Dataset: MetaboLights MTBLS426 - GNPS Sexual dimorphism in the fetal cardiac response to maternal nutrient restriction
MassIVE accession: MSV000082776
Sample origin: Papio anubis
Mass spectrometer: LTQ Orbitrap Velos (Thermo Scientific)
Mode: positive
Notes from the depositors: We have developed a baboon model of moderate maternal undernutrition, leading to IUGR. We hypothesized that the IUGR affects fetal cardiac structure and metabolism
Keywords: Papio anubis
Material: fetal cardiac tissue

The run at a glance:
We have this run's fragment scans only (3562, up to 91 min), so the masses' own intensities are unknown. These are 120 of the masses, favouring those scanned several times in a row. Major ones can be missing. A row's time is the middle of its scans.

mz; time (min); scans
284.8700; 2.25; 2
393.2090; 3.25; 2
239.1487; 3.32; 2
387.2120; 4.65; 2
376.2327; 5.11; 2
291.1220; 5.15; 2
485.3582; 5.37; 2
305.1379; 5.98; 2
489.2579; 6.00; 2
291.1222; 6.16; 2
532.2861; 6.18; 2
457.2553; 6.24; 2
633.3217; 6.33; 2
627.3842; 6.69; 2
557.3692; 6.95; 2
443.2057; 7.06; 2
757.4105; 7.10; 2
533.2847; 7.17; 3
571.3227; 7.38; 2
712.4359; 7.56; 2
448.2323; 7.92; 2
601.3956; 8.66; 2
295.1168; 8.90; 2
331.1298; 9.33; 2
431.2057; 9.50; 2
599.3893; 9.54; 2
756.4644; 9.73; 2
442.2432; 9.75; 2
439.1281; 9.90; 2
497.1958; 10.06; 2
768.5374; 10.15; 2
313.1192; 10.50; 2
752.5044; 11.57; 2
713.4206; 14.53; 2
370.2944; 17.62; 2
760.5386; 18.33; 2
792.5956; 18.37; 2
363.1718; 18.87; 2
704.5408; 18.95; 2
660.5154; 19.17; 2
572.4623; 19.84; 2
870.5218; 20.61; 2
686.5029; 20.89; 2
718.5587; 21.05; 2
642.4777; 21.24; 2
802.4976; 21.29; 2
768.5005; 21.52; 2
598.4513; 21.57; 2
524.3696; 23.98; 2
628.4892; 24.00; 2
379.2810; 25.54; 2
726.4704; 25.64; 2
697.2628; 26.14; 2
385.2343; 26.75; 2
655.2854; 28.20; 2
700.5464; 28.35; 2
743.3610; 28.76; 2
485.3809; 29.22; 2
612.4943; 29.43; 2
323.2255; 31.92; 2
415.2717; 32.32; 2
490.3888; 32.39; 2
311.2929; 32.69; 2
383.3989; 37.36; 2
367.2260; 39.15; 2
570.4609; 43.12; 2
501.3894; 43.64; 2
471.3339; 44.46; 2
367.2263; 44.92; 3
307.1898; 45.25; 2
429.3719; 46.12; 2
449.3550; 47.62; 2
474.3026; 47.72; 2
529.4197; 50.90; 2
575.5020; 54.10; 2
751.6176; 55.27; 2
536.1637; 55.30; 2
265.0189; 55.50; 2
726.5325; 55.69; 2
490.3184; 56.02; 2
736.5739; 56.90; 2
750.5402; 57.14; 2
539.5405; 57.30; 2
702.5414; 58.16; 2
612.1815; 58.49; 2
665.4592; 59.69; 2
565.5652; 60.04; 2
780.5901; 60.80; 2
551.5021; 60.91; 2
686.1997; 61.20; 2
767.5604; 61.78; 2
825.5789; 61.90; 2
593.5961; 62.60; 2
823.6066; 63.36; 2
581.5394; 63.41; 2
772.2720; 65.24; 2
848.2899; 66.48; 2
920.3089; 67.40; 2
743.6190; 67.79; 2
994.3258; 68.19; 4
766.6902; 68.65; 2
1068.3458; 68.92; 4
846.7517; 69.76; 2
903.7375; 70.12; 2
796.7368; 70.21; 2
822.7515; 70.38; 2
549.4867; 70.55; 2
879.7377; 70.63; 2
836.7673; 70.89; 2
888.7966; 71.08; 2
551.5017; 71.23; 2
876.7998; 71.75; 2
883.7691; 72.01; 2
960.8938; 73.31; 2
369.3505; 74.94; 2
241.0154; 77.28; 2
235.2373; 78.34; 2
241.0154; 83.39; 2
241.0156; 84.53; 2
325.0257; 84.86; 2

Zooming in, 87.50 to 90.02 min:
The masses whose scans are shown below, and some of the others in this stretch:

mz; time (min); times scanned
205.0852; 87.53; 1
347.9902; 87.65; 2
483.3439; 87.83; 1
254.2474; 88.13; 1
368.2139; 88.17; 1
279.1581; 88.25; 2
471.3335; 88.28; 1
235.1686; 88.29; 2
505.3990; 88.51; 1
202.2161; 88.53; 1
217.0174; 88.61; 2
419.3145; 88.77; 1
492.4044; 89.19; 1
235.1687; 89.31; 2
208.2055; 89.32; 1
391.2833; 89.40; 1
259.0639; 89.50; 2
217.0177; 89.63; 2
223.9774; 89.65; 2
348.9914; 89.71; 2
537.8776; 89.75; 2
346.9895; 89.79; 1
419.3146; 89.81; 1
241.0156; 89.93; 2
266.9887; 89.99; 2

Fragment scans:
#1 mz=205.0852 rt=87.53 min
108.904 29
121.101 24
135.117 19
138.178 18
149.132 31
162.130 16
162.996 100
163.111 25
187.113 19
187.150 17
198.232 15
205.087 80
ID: Low-mass fragments fit 121.101 C9H13+. Formula: undetermined. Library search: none.

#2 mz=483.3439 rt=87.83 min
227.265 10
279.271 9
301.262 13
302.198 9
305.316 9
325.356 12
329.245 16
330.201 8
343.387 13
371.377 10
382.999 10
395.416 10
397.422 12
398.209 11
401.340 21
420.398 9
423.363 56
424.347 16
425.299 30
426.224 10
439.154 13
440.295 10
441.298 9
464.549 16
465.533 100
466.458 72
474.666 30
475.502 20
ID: Ion formula probably C29H48NaO4+. Another ion of the same compound would help confirm this.

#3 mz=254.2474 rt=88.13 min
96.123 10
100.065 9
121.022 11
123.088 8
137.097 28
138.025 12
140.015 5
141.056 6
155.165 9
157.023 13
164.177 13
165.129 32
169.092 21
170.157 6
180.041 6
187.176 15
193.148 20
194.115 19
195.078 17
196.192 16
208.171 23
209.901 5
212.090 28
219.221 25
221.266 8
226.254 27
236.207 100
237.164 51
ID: Ion formula probably C16H32NO+. Much of the strong signal is not assigned to this ion.

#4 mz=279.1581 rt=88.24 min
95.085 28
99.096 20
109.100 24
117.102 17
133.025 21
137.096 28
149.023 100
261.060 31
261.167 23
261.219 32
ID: C16H23O4+; most likely C16H22O4 as [M+H]+. No structure assigned. Estimated probability 0.96.
Peak formulas, by exact mass:
  m/z 95.085 C7H11+ (C9H12O4 lost)
  m/z 109.100 C8H13+ (C8H10O4 lost)
  m/z 137.096 C9H13O+ (C7H10O3 lost)
  m/z 149.023 C8H5O3+ (C8H18O lost)

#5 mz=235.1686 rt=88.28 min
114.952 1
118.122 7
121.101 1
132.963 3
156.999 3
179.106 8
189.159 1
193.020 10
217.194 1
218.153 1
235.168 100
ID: Ion formula probably C15H23O2+. The call may need more than this one scan.

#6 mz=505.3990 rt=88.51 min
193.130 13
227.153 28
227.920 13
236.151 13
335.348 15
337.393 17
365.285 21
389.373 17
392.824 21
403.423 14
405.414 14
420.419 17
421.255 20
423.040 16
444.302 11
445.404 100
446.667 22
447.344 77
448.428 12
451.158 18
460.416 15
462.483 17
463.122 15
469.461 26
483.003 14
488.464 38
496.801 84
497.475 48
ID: Ion formula probably C30H53N2O4+. Much of the strong signal is not assigned to this ion.

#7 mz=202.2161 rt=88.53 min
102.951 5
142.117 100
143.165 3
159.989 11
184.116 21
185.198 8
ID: Ion formula C12H28NO+; adduct and structure open. Much of the strong signal is not assigned to this ion.

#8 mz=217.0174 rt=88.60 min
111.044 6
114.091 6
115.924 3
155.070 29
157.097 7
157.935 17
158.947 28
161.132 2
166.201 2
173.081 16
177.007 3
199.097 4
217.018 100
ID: Low-mass fragments fit 111.044 C6H7O2+. Formula: undetermined. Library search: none.

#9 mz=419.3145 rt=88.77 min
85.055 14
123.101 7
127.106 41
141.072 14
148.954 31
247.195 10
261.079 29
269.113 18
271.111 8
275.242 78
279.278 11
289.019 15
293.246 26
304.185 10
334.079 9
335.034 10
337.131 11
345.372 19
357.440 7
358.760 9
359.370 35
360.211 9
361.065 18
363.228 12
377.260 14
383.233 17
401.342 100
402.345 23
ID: Ion formula probably C26H43O4+. Much of the strong signal is not assigned to this ion.

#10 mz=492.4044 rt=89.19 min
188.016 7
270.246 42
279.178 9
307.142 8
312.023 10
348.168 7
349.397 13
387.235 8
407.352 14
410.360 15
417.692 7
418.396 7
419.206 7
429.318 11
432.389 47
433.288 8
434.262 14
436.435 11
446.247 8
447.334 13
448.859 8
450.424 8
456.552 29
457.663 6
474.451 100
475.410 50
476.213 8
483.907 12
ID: Ion formula probably C30H54NO4+. Much of the strong signal is not assigned to this ion.

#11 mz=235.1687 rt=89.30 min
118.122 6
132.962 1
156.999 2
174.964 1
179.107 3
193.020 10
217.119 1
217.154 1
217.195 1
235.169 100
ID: Ion formula probably C15H23O2+. The call may need more than this one scan.

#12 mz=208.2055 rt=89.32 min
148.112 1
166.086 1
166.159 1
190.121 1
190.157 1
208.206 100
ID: Ion formula probably C14H26N+.

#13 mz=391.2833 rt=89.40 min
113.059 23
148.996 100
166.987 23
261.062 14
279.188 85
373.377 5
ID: Ion formula probably C24H39O4+. Much of the strong signal is not assigned to this ion.

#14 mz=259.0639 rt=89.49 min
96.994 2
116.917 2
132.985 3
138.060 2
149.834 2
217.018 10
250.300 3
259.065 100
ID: Ion formula probably C12H11N4OS+. Estimated probability 0.53.
Peak formulas, by exact mass:
  m/z 217.018 C9H5N4OS+ (C3H6 lost)
  m/z 259.065 C12H11N4OS+ precursor

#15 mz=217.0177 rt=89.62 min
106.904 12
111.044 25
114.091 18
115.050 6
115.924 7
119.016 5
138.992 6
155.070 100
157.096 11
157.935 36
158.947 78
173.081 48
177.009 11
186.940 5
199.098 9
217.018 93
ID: Low-mass fragments fit 111.044 C6H7O2+. Formula: undetermined. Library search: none.

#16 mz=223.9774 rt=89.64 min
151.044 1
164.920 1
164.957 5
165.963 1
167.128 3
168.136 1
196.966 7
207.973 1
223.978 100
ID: Reads as inorganic or metal-containing ion. Estimated probability 0.80.

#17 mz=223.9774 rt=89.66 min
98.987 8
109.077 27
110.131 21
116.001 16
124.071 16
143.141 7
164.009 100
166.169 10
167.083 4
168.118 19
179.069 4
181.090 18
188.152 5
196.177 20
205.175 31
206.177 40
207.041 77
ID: Reads as inorganic or metal-containing ion. This scan alone may not settle the call. Estimated probability 0.78.

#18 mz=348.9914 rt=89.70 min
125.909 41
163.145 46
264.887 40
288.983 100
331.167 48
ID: Reads as inorganic or metal-containing ion. Estimated probability 0.65.

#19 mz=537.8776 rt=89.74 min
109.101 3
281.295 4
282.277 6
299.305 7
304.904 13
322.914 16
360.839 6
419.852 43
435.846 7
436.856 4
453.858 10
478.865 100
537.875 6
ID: Reads as inorganic or metal-containing ion. Estimated probability 0.80.

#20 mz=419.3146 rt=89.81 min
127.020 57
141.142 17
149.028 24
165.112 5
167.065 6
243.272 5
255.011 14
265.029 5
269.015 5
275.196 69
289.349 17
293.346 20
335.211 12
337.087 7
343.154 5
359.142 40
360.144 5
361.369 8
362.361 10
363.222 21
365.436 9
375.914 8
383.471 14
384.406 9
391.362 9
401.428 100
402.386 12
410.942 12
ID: Ion formula probably C26H43O4+. Much of the strong signal is not assigned to this ion.

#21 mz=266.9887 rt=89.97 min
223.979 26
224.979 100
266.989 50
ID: Reads as inorganic or metal-containing ion. Estimated probability 0.80.

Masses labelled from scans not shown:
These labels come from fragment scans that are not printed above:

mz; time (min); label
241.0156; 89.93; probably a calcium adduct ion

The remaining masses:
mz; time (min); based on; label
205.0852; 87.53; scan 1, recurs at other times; unlabelled (perhaps background, or a peak's tail)
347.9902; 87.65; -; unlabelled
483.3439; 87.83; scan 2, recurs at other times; tentatively C29H48NaO4+ (perhaps background, or a peak's tail)
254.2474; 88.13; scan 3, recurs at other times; tentatively C16H32NO+ (the spectrum may be mixed) (perhaps background, or a peak's tail)
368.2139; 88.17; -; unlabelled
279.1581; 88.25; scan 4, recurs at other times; probably C16H22O4 [M+H]+ (perhaps background, or a peak's tail)
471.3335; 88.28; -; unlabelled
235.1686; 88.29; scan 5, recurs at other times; tentatively C15H23O2+ (perhaps background, or a peak's tail)
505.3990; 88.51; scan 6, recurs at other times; tentatively C30H53N2O4+ (the spectrum may be mixed) (perhaps background, or a peak's tail)
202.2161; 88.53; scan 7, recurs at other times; probably C12H28NO+ (the spectrum may be mixed) (perhaps background, or a peak's tail)
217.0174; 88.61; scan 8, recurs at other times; unlabelled (perhaps background, or a peak's tail)
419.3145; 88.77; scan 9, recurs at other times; tentatively C26H43O4+ (the spectrum may be mixed) (perhaps background, or a peak's tail)
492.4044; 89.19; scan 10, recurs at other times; tentatively C30H54NO4+ (the spectrum may be mixed) (perhaps background, or a peak's tail)
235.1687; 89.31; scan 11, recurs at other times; tentatively C15H23O2+ (perhaps background, or a peak's tail)
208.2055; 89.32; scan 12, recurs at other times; tentatively C14H26N+ (perhaps background, or a peak's tail)
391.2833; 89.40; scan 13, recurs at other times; tentatively C24H39O4+ (the spectrum may be mixed) (perhaps background, or a peak's tail)
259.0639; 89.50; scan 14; tentatively C12H11N4OS+
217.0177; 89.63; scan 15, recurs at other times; unlabelled (perhaps background, or a peak's tail)
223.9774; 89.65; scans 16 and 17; probably an inorganic or metal-containing ion
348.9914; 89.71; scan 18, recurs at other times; probably an inorganic or metal-containing ion (perhaps background, or a peak's tail)
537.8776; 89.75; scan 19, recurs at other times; probably an inorganic or metal-containing ion (perhaps background, or a peak's tail)
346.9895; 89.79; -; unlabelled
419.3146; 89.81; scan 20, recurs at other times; tentatively C26H43O4+ (the spectrum may be mixed) (perhaps background, or a peak's tail)
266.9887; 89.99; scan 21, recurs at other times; probably an inorganic or metal-containing ion (perhaps background, or a peak's tail)